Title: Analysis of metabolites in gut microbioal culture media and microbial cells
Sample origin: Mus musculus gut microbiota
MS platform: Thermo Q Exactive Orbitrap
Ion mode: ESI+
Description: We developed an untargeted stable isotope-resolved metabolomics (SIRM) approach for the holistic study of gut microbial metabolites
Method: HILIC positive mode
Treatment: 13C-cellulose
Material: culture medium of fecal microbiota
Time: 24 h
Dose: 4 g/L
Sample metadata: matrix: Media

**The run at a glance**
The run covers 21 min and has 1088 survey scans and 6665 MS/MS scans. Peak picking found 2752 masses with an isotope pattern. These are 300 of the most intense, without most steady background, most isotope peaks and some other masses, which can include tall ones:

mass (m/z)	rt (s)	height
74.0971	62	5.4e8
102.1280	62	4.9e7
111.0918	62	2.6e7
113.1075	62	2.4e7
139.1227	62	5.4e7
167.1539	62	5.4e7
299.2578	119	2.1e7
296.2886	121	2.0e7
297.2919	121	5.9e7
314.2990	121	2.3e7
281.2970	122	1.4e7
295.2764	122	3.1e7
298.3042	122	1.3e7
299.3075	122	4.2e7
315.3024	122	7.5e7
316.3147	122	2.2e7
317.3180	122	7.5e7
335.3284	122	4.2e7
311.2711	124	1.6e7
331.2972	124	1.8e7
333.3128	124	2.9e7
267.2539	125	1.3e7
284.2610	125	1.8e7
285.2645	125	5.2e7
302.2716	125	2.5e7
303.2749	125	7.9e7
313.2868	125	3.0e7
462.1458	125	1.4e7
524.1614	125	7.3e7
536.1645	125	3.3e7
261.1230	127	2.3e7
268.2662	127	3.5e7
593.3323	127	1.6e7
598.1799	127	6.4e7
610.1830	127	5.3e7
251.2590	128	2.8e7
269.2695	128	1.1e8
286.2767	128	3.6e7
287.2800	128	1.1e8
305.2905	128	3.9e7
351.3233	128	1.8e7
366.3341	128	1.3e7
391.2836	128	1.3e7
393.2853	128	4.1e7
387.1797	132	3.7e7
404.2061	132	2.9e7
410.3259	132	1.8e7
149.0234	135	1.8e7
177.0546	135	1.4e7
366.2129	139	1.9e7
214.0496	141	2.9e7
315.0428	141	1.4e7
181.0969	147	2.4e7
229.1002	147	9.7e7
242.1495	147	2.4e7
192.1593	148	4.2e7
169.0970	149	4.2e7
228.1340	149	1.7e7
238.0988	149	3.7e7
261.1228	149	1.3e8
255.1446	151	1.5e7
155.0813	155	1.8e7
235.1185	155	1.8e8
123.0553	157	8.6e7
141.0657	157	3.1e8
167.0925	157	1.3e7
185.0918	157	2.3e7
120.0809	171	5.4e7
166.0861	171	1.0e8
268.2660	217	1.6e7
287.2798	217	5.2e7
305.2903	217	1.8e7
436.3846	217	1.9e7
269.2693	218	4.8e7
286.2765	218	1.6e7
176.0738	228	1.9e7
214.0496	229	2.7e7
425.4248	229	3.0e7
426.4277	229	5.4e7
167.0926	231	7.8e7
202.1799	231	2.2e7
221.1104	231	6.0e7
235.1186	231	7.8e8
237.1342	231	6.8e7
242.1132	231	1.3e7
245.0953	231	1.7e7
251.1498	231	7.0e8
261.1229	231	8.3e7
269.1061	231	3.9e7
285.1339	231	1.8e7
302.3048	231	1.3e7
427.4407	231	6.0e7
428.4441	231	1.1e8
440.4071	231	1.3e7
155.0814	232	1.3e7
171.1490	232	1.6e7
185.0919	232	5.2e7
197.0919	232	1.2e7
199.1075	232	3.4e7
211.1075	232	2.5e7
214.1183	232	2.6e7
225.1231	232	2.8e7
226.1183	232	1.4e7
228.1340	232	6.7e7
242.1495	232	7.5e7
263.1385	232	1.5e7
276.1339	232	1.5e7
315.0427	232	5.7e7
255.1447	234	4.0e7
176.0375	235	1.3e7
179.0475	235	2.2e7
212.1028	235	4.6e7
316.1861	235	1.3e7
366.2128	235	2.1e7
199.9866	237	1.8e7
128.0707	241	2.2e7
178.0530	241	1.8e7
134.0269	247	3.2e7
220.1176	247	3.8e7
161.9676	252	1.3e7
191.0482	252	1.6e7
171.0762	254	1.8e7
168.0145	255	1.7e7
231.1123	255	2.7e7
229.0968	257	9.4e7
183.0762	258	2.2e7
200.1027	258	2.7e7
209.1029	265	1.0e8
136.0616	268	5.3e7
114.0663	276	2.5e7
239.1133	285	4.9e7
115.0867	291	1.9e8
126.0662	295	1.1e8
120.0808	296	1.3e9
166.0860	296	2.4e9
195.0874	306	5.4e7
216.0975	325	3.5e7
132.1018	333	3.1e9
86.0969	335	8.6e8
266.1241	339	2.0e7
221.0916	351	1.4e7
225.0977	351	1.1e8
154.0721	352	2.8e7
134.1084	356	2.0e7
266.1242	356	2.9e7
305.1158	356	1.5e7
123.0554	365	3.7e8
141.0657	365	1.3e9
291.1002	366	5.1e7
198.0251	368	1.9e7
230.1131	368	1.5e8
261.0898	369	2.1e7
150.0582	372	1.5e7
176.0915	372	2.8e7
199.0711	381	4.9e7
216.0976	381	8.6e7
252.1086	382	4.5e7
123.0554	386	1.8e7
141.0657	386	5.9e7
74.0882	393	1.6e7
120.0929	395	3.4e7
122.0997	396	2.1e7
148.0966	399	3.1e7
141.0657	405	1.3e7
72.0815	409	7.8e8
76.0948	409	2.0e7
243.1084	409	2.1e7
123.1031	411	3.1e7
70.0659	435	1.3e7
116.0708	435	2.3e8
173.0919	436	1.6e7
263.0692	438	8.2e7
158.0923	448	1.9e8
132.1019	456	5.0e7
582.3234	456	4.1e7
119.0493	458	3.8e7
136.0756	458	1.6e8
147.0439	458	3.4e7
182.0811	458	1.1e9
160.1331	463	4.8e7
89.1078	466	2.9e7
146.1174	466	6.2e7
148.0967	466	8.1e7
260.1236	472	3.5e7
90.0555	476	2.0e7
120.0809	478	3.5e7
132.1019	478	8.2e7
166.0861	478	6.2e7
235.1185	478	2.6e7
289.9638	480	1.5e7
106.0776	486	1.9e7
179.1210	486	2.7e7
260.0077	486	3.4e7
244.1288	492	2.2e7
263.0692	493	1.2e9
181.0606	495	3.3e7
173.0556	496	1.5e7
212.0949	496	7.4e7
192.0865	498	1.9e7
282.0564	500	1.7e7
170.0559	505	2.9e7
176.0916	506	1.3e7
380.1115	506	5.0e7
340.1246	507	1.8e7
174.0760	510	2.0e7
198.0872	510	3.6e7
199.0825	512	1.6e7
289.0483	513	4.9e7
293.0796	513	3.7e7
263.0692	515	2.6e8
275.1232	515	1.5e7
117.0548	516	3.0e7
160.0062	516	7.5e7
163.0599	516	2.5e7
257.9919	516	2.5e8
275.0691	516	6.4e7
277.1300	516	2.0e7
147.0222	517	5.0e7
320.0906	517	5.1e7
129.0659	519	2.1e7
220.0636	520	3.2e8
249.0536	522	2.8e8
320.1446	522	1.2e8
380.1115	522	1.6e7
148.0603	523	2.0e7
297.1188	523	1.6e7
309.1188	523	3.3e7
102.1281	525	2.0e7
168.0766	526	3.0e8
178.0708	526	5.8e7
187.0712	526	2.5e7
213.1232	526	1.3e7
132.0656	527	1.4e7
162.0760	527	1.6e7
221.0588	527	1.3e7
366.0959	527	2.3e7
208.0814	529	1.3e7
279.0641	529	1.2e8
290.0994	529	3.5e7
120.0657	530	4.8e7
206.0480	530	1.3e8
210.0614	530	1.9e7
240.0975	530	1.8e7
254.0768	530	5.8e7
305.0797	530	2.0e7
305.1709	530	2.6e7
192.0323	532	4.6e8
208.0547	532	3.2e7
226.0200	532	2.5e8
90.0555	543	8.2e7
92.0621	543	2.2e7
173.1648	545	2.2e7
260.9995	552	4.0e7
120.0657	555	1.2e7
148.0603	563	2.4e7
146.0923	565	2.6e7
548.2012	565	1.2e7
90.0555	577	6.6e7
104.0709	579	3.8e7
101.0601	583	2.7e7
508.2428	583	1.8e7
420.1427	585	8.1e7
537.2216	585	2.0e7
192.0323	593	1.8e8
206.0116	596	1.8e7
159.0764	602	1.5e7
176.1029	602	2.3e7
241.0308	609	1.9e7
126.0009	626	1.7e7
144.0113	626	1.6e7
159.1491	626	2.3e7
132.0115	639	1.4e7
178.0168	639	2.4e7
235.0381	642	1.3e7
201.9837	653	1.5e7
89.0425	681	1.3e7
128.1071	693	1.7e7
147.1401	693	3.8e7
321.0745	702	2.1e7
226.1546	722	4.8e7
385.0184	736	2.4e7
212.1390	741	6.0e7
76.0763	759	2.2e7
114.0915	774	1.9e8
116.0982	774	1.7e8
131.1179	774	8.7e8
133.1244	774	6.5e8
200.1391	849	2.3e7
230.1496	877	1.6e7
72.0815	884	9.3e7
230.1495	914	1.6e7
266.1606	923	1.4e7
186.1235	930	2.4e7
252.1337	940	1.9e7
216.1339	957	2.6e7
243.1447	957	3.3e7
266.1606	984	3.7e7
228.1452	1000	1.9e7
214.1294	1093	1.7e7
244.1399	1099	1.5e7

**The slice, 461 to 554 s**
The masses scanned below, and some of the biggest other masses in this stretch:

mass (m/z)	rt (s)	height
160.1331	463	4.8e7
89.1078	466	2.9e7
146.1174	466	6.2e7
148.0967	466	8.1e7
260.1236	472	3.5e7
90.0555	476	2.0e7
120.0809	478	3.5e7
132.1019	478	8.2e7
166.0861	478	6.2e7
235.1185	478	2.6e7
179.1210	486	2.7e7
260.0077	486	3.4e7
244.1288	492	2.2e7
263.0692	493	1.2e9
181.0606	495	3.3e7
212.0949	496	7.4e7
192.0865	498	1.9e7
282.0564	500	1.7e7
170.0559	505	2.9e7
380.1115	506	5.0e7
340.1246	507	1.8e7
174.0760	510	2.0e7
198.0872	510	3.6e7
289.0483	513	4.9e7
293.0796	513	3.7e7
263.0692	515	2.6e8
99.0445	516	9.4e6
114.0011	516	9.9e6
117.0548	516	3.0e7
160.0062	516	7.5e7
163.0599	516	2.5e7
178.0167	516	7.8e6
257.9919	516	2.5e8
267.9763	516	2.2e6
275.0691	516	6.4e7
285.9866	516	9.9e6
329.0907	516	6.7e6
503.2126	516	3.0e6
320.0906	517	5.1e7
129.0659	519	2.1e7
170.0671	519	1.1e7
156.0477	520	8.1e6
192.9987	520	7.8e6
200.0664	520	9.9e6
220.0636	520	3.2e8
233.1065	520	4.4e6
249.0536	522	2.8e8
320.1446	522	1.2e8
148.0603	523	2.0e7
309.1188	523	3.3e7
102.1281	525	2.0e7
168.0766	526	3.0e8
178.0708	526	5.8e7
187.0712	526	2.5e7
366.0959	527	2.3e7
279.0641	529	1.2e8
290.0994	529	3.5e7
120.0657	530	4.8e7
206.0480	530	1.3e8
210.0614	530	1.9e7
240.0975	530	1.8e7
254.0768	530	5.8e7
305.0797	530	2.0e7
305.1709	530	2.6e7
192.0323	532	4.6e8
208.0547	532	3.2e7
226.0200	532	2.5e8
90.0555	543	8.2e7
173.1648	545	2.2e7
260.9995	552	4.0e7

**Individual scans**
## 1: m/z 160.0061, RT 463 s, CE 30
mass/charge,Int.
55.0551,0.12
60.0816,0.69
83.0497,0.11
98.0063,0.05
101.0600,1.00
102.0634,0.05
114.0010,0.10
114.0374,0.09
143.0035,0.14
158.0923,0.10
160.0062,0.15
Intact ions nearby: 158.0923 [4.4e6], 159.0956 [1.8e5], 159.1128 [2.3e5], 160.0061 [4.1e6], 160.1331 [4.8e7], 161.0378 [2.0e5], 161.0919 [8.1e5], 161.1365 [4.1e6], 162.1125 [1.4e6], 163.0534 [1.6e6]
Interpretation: Ion formula C5H6NO3S+; adduct and structure open. A better scan would help confirm this. The spectrum may be mixed.

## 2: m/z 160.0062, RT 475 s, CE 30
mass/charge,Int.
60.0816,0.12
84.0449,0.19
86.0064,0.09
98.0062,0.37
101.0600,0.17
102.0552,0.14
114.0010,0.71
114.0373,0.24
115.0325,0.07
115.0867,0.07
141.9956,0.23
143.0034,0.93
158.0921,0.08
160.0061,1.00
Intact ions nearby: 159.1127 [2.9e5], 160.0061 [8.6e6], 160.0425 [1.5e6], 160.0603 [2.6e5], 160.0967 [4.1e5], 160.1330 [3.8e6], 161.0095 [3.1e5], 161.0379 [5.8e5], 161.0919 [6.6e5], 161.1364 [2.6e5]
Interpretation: Likely formula C5H5NO3S ([M+H]+, ion C5H6NO3S+).
Assigned peaks: 84.0449 = C4H6NO+ (loss of CO2S) | 86.0064 = C3H4NS+ (loss of C2H2O3) | 98.0062 = C4H4NS+ (loss of CH2O3) | 114.0010 = C4H4NOS+ (loss of CH2O2) | 141.9956 = C5H4NO2S+ (loss of H2O) | 143.0034 = C5H5NO2S+• | 160.0061 = precursor
Structure candidates for C5H5NO3S [M+H]+, most likely first: 18% O=C(O)C1=NC=CS(O)=C1 (in silico) | 82% other

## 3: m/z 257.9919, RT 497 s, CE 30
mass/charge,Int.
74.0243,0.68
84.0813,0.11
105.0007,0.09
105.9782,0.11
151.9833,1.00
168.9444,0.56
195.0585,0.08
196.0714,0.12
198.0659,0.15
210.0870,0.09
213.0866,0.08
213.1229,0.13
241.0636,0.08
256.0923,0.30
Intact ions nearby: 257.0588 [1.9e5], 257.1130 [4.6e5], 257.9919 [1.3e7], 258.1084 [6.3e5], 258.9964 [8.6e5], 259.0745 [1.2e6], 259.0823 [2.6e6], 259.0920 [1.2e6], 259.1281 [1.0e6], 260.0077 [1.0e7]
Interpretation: Likely formula C6H11NO4S3 ([M+H]+, ion C6H12NO4S3+). Likely class: Carboxylic acids and derivatives.
Assigned peaks: 74.0243 = C2H4NO2+ | 84.0813 = C5H10N+ | 105.0007 = C3H5O2S+ | 105.9782 = C2H4NS2+ | 151.9833 = C3H6NO2S2+ | 168.9444 = C3H5O2S3+ (loss of C3H7NO2)
Structure candidates for C6H11NO4S3 [M+H]+, most likely first: 13% NC(CSSSCCC(=O)O)C(=O)O (in silico) | 87% other

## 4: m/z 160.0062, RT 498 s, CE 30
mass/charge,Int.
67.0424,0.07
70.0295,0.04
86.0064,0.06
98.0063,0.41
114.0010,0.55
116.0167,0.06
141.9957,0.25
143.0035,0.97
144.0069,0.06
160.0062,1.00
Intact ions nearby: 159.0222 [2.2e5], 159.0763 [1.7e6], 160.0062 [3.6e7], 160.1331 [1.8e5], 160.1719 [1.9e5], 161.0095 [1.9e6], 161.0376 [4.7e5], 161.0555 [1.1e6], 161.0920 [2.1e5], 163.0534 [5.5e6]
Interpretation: Ion formula C5H6NO3S+; adduct and structure open.
Assigned peaks: 70.0295 = C3H4NO+ (loss of C2H2O2S) | 86.0064 = C3H4NS+ (loss of C2H2O3) | 98.0063 = C4H4NS+ (loss of CH2O3) | 114.0010 = C4H4NOS+ (loss of CH2O2) | 116.0167 = C4H6NOS+ (loss of CO2) | 141.9957 = C5H4NO2S+ (loss of H2O) | 143.0035 = C5H5NO2S+• | 160.0062 = precursor

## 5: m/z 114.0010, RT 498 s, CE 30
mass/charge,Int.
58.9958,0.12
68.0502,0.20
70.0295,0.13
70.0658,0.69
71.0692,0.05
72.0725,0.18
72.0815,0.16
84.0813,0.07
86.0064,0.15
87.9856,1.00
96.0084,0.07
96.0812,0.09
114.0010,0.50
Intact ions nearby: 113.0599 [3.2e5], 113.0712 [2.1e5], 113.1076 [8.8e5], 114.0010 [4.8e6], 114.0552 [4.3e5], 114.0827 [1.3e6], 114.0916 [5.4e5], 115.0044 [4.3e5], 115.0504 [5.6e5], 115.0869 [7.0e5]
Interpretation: Elutes with scan 4, which has this ion among its fragments, so it may be a piece formed before the scan. Without that clue: Ion formula C4H4NOS+; adduct and structure open. Possibly formed in the source.
Assigned peaks: 58.9958 = C2H3S+ (loss of C2HNO) | 70.0295 = C3H4NO+ (loss of CS) | 86.0064 = C3H4NS+ (loss of CO) | 87.9856 = C2H2NOS+ (loss of C2H2) | 114.0010 = precursor

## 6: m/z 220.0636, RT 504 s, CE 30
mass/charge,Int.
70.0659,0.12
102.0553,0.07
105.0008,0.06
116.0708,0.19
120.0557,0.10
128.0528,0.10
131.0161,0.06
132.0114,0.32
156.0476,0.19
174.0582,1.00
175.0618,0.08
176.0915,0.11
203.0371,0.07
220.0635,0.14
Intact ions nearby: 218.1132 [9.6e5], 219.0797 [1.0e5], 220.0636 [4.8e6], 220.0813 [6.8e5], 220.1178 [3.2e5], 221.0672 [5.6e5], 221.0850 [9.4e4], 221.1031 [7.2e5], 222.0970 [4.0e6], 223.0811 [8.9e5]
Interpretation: Likely formula C8H13NO4S ([M+H]+, ion C8H14NO4S+). Likely class: Carboxylic acids and derivatives.
Assigned peaks: 70.0659 = C4H8N+ | 102.0553 = C4H8NO2+ | 105.0008 = C3H5O2S+ | 116.0708 = C5H10NO2+ | 128.0528 = C6H10NS+ (loss of C2H4O4) | 131.0161 = C5H7O2S+ (loss of C3H7NO2) | 132.0114 = C4H6NO2S+ (loss of C4H8O2) | 156.0476 = C7H10NOS+ (loss of CH2O2 + H2O) | 174.0582 = C7H12NO2S+ (loss of CH2O2) | 176.0915 = C7H14NO4+ (loss of CS) | 203.0371 = C8H11O4S+ (loss of NH3) | 220.0635 = precursor
Structure candidates for C8H13NO4S [M+H]+, most likely first: 12% CC1(C)SCC(C(=O)O)NC1C(=O)O (in silico) | 3% CCC(C(=O)O)C1NC(C(=O)O)CS1 (in silico) | 85% other

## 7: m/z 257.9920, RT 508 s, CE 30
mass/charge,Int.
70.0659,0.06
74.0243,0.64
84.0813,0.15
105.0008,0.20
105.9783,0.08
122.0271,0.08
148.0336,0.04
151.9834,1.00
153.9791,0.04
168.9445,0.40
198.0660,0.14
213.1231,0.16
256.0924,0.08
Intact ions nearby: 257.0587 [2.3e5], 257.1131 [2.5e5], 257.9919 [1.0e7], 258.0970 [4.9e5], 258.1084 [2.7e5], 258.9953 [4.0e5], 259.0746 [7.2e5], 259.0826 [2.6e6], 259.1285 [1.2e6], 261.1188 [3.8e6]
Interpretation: Likely formula C6H11NO4S3 ([M+H]+, ion C6H12NO4S3+).
Assigned peaks: 70.0659 = C4H8N+ | 74.0243 = C2H4NO2+ | 84.0813 = C5H10N+ | 105.0008 = C3H5O2S+ | 105.9783 = C2H4NS2+ | 122.0271 = C3H8NO2S+ | 151.9834 = C3H6NO2S2+ | 153.9791 = C6H4NS2+ | 168.9445 = C3H5O2S3+ (loss of C3H7NO2)
Structure candidates for C6H11NO4S3 [M+H]+, most likely first: 13% NC(CSSSCCC(=O)O)C(=O)O (in silico) | 87% other

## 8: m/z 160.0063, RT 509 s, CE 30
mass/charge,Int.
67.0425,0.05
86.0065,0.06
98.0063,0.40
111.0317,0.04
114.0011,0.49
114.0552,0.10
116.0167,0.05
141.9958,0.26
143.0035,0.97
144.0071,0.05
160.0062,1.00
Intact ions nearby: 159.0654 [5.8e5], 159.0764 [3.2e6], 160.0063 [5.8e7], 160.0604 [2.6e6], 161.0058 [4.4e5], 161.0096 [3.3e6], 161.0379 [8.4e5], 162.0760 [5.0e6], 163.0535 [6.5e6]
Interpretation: Ion formula C5H6NO3S+; adduct and structure open.
Assigned peaks: 86.0065 = C3H4NS+ (loss of C2H2O3) | 98.0063 = C4H4NS+ (loss of CH2O3) | 114.0011 = C4H4NOS+ (loss of CH2O2) | 116.0167 = C4H6NOS+ (loss of CO2) | 141.9958 = C5H4NO2S+ (loss of H2O) | 143.0035 = C5H5NO2S+• | 160.0062 = precursor

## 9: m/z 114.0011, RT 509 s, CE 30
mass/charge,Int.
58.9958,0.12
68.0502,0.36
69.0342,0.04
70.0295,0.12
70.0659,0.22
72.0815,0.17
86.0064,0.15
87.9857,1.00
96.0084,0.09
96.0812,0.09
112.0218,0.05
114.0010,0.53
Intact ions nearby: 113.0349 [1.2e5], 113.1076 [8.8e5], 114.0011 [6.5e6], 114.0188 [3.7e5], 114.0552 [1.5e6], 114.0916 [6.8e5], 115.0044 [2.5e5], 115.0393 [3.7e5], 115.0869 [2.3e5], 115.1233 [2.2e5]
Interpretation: Comes out with scan 4, whose fragments include this mass, so it may be a piece formed before the scan. From this scan alone: Ion formula C4H4NOS+; adduct and structure open. Possibly formed in the source.
Assigned peaks: 58.9958 = C2H3S+ (loss of C2HNO) | 70.0295 = C3H4NO+ (loss of CS) | 86.0064 = C3H4NS+ (loss of CO) | 87.9857 = C2H2NOS+ (loss of C2H2) | 114.0010 = precursor

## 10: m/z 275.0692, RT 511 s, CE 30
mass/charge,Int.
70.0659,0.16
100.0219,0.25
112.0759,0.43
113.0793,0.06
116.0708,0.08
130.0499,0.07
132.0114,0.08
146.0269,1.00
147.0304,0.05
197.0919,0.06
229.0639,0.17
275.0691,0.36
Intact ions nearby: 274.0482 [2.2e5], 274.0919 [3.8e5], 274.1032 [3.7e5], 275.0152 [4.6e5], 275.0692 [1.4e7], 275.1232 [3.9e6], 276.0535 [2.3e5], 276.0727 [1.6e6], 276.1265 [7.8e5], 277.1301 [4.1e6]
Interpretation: Ion formula probably C10H15N2O5S+.
Assigned peaks: 70.0659 = C4H8N+ | 100.0219 = C4H6NS+ | 112.0759 = C6H10NO+ | 116.0708 = C5H10NO2+ | 130.0499 = C5H8NO3+ | 132.0114 = C4H6NO2S+ | 146.0269 = C5H8NO2S+ | 197.0919 = C9H13N2O3+ (loss of CH2O2S) | 229.0639 = C9H13N2O3S+ (loss of CH2O2) | 275.0691 = precursor

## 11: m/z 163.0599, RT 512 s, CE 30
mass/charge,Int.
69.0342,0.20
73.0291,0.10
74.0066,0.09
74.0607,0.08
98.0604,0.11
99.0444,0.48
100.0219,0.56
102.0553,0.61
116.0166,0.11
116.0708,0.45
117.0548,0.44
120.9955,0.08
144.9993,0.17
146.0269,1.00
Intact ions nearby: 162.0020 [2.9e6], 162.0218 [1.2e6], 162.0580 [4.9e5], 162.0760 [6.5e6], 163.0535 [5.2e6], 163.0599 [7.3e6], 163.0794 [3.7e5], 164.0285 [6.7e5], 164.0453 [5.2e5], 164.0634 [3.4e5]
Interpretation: Ion formula C6H11O5+; adduct and structure open. Some main peaks are unassigned, so the spectrum may be mixed.

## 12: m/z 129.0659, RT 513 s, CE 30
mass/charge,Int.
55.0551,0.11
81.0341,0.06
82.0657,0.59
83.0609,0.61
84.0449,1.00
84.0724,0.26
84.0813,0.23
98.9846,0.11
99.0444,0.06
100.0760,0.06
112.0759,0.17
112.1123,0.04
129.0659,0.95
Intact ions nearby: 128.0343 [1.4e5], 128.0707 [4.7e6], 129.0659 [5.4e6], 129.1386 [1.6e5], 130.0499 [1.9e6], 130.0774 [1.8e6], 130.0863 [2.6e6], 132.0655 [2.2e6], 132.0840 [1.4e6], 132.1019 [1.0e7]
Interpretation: Ion formula C5H9N2O2+; adduct and structure open. A better scan would help confirm this.
Assigned peaks: 55.0551 = C4H7+ (loss of CH2N2O2) | 83.0609 = C4H7N2+ (loss of CH2O2) | 84.0449 = C4H6NO+ (loss of CH3NO) | 129.0659 = precursor
Structure candidates for C5H10N2O3 [M+H-H2O]+, most likely first: 20% Glutamine, NC(=O)CCC(N)C(=O)O | 80% other

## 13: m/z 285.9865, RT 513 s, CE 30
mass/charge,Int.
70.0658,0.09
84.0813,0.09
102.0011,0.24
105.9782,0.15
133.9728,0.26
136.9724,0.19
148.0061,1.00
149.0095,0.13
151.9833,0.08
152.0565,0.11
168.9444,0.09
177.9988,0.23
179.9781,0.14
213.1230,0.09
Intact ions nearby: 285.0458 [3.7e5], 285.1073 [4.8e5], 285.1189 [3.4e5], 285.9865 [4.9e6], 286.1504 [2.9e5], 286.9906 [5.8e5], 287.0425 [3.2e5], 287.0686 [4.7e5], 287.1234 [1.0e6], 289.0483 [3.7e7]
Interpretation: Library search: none. Formula candidates: C9H9N3O2PS2+, score 0.11. Low-mass fragments fit 84.0813 C5H10N+, 70.0658 C4H8N+.

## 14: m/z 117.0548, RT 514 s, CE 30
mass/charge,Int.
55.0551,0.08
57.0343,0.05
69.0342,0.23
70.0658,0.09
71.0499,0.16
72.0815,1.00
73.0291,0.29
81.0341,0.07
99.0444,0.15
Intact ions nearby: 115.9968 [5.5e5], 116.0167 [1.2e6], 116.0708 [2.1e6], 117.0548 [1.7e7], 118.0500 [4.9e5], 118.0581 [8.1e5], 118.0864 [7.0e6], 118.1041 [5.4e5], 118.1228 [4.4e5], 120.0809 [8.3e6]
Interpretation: Ion formula C5H9O3+; adduct and structure open. Some main peaks are unassigned, so the spectrum may be mixed.

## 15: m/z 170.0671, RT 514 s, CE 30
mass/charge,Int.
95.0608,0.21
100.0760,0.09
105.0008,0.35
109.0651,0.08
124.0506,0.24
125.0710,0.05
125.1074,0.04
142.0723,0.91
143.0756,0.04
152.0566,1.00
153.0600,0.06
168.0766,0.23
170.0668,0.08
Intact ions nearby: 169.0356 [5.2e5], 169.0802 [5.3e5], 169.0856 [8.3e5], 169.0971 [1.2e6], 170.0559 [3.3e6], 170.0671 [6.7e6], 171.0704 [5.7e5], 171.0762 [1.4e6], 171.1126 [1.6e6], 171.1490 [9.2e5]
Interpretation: Likely formula C5H7N5O2 ([M+H]+, ion C5H8N5O2+).
Assigned peaks: 152.0566 = C5H6N5O+ (loss of H2O) | 170.0668 = precursor

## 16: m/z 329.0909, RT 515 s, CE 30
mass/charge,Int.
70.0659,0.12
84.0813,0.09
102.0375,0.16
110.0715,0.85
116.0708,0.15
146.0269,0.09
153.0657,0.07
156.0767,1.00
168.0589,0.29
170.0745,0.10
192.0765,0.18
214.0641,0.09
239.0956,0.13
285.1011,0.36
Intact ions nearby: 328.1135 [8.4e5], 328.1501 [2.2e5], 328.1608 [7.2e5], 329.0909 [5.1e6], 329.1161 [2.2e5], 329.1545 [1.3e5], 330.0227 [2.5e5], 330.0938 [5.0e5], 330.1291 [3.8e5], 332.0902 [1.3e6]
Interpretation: Likely formula C12H16N4O5S ([M+H]+, ion C12H17N4O5S+). Likely class: Carboxylic acids and derivatives.
Assigned peaks: 70.0659 = C4H8N+ | 84.0813 = C5H10N+ | 102.0375 = C4H8NS+ | 110.0715 = C5H8N3+ | 116.0708 = C5H10NO2+ | 146.0269 = C5H8NO2S+ | 153.0657 = C7H9N2O2+ | 156.0767 = C6H10N3O2+ | 168.0589 = C7H10N3S+ | 170.0745 = C7H12N3S+ | 192.0765 = C9H10N3O2+ | 214.0641 = C8H12N3O2S+ | 239.0956 = C10H15N4OS+ (loss of C2H2O4) | 285.1011 = C11H17N4O3S+ (loss of CO2)
Structure candidates for C12H16N4O5S [M+H]+, most likely first: 12% O=C(O)C(Cc1cnc[nH]1)NC(=O)C1CSCC(C(=O)O)N1 (in silico) | 88% other

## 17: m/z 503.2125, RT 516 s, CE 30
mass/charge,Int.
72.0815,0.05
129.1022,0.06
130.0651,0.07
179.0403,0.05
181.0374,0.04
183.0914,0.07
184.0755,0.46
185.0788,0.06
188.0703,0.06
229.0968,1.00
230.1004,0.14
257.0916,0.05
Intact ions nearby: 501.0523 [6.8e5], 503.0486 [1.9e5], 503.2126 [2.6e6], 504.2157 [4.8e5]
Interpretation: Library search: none. No formula scored well. Low-mass fragments fit 130.0651 C9H8N+, 129.1022 C6H13N2O+.

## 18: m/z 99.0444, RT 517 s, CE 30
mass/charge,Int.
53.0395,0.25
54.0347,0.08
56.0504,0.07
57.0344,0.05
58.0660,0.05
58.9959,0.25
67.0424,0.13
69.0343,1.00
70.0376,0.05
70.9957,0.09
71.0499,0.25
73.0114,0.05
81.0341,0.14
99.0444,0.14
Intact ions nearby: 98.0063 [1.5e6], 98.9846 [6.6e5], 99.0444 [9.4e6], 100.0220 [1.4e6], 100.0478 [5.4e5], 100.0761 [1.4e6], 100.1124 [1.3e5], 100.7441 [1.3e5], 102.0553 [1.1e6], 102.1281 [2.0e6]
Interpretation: Elutes with scan 14, which has this ion among its fragments, so it may be a piece broken off in the ion source. Without that clue: Ion formula C5H7O2+; adduct and structure open. Another ion of the same compound would help confirm this.
Assigned peaks: 53.0395 = C4H5+ (loss of CH2O2) | 57.0344 = C3H5O+ (loss of C2H2O) | 69.0343 = C4H5O+ (loss of CH2O) | 71.0499 = C4H7O+ (loss of CO) | 81.0341 = C5H5O+ (loss of H2O) | 99.0444 = precursor

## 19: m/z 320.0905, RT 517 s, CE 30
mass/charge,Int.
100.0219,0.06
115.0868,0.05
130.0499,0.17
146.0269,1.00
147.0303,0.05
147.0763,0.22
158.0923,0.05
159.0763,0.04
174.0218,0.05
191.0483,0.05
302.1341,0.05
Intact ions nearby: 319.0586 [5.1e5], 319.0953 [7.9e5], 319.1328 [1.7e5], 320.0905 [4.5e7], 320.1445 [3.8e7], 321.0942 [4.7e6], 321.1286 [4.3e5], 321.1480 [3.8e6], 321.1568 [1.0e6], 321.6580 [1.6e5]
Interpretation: Likely formula C11H17N3O6S ([M+H]+, ion C11H18N3O6S+). Likely class: Carboxylic acids and derivatives.
Assigned peaks: 100.0219 = C4H6NS+ | 115.0868 = C5H11N2O+ | 130.0499 = C5H8NO3+ | 146.0269 = C5H8NO2S+ | 147.0763 = C5H11N2O3+ | 158.0923 = C6H12N3O2+ | 159.0763 = C6H11N2O3+ | 174.0218 = C6H8NO3S+ | 191.0483 = C6H11N2O3S+

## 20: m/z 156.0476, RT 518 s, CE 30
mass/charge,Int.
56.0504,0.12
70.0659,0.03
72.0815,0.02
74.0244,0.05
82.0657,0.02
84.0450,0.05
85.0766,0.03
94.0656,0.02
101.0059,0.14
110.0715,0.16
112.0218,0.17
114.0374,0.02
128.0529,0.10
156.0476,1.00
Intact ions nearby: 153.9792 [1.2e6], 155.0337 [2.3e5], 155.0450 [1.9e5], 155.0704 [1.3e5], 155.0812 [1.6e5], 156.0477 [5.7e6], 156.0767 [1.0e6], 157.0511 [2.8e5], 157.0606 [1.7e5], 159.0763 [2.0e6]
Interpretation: This mass peaks at the same time as that of scan 6, which has this ion among its fragments, so it may be a piece formed before the scan. Without that clue: Ion formula C7H10NOS+; adduct and structure open. Possibly formed in the source.
Assigned peaks: 56.0504 = C3H6N+ (loss of C4H4OS) | 70.0659 = C4H8N+ (loss of C3H2OS) | 82.0657 = C5H8N+ (loss of C2H2OS) | 84.0450 = C4H6NO+ (loss of C3H4S) | 94.0656 = C6H8N+ (loss of CH2OS) | 101.0059 = C4H5OS+ (loss of C3H5N) | 112.0218 = C5H6NS+ (loss of C2H4O) | 114.0374 = C5H8NS+ (loss of C2H2O) | 128.0529 = C6H10NS+ (loss of CO) | 156.0476 = precursor

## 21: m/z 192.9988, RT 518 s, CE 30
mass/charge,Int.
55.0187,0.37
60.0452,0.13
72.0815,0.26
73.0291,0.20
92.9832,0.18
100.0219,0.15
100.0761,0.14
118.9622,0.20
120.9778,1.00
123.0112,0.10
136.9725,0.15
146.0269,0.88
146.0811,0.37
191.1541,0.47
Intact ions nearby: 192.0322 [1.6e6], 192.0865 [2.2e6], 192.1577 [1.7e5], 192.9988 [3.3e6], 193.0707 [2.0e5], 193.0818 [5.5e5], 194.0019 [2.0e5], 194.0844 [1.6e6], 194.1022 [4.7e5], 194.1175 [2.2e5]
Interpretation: Ion formula probably C6H9O3S2+. Some main peaks are unassigned, so the spectrum may be mixed.

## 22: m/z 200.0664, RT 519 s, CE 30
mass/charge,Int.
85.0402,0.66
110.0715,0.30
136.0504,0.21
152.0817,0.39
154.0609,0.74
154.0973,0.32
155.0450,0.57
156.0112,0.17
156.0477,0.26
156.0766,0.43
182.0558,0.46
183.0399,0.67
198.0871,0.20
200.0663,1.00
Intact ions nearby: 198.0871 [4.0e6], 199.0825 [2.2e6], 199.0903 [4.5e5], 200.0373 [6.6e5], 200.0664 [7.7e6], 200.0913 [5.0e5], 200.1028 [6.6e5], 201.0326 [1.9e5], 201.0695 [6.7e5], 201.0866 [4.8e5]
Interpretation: Likely formula C7H9N3O4 ([M+H]+, ion C7H10N3O4+).
Assigned peaks: 85.0402 = C3H5N2O+ | 110.0715 = C5H8N3+ (loss of C2H2O4) | 136.0504 = C6H6N3O+ (loss of CH2O2 + H2O) | 154.0609 = C6H8N3O2+ (loss of CH2O2) | 155.0450 = C6H7N2O3+ (loss of CH3NO) | 156.0766 = C6H10N3O2+ (loss of CO2) | 182.0558 = C7H8N3O3+ (loss of H2O) | 183.0399 = C7H7N2O4+ (loss of NH3) | 200.0663 = precursor

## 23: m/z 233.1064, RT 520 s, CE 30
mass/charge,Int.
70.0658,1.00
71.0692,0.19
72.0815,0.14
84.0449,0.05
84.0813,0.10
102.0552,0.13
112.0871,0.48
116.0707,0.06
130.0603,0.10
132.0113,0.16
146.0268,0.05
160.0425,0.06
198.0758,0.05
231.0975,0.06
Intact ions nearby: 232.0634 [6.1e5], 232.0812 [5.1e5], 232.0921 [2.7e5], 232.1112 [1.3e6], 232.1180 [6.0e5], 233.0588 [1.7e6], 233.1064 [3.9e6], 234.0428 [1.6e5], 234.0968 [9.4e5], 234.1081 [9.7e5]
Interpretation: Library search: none. No formula scored well. Low-mass fragments fit 116.0707 C5H10NO2+, 112.0871 C5H10N3+, 102.0552 C4H8NO2+, 84.0813 C5H10N+, 84.0449 C4H6NO+, 72.0815 C4H10N+, 70.0658 C4H8N+.

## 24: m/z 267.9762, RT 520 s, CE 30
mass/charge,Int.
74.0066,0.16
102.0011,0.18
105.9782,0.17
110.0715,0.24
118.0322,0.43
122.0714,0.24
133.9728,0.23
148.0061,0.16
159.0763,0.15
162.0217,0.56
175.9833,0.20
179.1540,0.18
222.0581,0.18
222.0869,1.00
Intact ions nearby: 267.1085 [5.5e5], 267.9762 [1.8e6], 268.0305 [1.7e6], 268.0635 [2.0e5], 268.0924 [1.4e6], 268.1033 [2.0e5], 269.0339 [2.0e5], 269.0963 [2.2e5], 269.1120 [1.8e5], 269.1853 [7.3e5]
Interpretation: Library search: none. No formula scored well. The spectrum may be mixed.

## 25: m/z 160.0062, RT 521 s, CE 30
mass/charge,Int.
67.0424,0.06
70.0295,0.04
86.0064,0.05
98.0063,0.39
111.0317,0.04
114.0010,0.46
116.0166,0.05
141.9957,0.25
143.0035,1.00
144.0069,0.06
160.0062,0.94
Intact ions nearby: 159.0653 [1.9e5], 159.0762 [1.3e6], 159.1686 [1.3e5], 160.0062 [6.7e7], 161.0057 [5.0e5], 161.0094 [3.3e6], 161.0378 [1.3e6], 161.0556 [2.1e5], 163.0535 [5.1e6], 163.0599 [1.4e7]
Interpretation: Ion formula C5H6NO3S+; adduct and structure open.
Assigned peaks: 70.0295 = C3H4NO+ (loss of C2H2O2S) | 86.0064 = C3H4NS+ (loss of C2H2O3) | 98.0063 = C4H4NS+ (loss of CH2O3) | 114.0010 = C4H4NOS+ (loss of CH2O2) | 116.0166 = C4H6NOS+ (loss of CO2) | 141.9957 = C5H4NO2S+ (loss of H2O) | 143.0035 = C5H5NO2S+• | 160.0062 = precursor

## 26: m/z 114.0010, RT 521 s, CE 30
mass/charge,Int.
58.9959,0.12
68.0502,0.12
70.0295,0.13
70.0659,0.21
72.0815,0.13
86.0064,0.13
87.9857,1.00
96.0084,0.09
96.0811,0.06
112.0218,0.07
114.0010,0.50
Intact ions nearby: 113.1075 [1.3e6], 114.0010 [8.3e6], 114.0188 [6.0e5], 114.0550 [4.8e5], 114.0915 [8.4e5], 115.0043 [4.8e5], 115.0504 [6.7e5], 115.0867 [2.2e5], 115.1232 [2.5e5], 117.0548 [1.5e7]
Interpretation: This mass peaks at the same time as that of scan 4, which has this ion among its fragments, so it may be a piece formed before the scan. Without that clue: Ion formula C4H4NOS+; adduct and structure open. Possibly formed in the source.
Assigned peaks: 58.9959 = C2H3S+ (loss of C2HNO) | 70.0295 = C3H4NO+ (loss of CS) | 86.0064 = C3H4NS+ (loss of CO) | 87.9857 = C2H2NOS+ (loss of C2H2) | 114.0010 = precursor

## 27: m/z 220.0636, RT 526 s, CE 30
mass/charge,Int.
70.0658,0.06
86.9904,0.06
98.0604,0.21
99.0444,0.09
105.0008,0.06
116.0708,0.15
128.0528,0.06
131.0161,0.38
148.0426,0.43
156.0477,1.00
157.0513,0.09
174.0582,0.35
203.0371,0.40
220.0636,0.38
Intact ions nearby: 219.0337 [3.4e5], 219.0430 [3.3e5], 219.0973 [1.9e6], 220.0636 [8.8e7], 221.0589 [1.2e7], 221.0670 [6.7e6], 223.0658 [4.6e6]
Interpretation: Likely formula C8H13NO4S ([M+H]+, ion C8H14NO4S+). Likely class: Carboxylic acids and derivatives.
Assigned peaks: 70.0658 = C4H8N+ | 86.9904 = C3H3OS+ | 98.0604 = C5H8NO+ | 99.0444 = C5H7O2+ | 105.0008 = C3H5O2S+ | 116.0708 = C5H10NO2+ | 128.0528 = C6H10NS+ (loss of C2H4O4) | 131.0161 = C5H7O2S+ (loss of C3H7NO2) | 148.0426 = C5H10NO2S+ (loss of C3H4O2) | 156.0477 = C7H10NOS+ (loss of CH2O2 + H2O) | 174.0582 = C7H12NO2S+ (loss of CH2O2) | 203.0371 = C8H11O4S+ (loss of NH3) | 220.0636 = precursor

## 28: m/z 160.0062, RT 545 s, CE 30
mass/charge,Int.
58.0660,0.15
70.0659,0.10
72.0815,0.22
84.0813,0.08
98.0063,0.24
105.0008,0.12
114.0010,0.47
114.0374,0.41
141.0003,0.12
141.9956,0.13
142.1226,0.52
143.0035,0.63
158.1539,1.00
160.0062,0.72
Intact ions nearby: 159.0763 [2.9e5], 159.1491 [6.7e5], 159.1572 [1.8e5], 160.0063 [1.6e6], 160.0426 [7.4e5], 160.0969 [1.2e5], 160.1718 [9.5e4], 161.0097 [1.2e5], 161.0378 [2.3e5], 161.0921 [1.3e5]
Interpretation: Ion formula probably C5H6NO3S+.

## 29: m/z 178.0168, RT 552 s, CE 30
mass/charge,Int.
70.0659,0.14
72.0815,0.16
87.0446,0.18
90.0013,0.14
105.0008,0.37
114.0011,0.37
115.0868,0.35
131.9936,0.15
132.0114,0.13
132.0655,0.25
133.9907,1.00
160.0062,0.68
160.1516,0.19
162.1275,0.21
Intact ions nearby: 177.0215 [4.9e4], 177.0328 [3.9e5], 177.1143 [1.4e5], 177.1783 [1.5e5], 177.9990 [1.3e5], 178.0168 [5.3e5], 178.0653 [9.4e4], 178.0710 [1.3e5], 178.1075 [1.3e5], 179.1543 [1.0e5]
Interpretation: Ion formula probably C5H8NO4S+. The spectrum may be mixed.
Assigned peaks: 70.0659 = C4H8N+ | 87.0446 = C4H7O2+ (loss of CHNO2S) | 90.0013 = C2H4NOS+ (loss of C3H4O3) | 105.0008 = C3H5O2S+ (loss of C2H3NO2) | 114.0011 = C4H4NOS+ (loss of CH2O2 + H2O) | 132.0114 = C4H6NO2S+ (loss of CH2O2) | 133.9907 = C3H4NO3S+ (loss of C2H4O) | 160.0062 = C5H6NO3S+ (loss of H2O)
Structure candidates for C5H7NO4S [M+H]+, most likely first: 22% Tidiacic, O=C(O)C1CSC(C(=O)O)N1 | 78% other

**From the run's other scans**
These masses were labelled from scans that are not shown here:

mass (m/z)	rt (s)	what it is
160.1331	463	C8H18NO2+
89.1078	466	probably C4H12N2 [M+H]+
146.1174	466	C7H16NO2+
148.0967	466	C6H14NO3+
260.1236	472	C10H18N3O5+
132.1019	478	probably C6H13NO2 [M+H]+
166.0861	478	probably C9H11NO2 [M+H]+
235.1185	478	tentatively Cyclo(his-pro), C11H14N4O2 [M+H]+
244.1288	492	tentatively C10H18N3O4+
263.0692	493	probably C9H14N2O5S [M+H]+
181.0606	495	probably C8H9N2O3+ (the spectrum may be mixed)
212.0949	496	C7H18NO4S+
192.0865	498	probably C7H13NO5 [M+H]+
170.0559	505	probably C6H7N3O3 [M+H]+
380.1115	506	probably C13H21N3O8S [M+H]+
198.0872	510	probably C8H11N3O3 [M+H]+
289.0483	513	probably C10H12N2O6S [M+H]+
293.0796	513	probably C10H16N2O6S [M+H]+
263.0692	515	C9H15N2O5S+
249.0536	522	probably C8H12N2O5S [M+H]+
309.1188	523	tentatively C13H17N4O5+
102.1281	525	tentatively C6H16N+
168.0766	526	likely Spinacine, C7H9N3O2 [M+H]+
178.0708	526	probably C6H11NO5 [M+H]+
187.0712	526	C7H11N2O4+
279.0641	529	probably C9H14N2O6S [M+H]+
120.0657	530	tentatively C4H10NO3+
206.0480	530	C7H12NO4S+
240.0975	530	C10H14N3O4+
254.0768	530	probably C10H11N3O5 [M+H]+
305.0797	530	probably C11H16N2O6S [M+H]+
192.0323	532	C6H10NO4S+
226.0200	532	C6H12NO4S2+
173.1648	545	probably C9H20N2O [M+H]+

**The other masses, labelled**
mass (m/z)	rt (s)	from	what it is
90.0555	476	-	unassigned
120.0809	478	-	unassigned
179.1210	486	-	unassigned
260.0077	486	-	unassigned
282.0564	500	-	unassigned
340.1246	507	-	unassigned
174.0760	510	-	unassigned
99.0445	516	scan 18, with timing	C5H7O2+, probably an in-source fragment of the molecule that gives 117.0548 (C5H9O3+)
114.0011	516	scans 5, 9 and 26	probably C4H4NOS+
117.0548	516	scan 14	probably C5H9O3+ (the spectrum may be mixed)
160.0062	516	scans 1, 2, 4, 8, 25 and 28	probably C5H5NO3S [M+H]+
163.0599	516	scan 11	probably C6H11O5+ (the spectrum may be mixed)
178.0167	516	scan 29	tentatively C5H8NO4S+ (the spectrum may be mixed)
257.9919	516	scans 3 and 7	probably C6H11NO4S3 [M+H]+
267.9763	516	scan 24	unassigned
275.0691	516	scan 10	tentatively C10H15N2O5S+
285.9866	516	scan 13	unassigned
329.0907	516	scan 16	probably C12H16N4O5S [M+H]+
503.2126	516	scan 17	unassigned
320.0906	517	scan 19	probably C11H17N3O6S [M+H]+
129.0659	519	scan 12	probably C5H9N2O2+
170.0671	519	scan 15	probably C5H7N5O2 [M+H]+
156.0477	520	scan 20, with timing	C7H10NOS+, probably an in-source fragment of the molecule that gives 220.0636 (C8H13NO4S)
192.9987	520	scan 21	tentatively C6H9O3S2+ (the spectrum may be mixed)
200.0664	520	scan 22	probably C7H9N3O4 [M+H]+
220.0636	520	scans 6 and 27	probably C8H13NO4S [M+H]+
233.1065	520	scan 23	unassigned
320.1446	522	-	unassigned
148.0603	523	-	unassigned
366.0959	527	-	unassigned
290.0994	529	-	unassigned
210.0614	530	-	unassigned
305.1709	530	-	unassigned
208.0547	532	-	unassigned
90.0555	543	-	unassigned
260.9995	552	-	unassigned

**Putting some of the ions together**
- At 520 s, 2 masses probably come from one molecule, C8H13NO4S: 220.0636 [M+H]+ and 156.0477 fragment.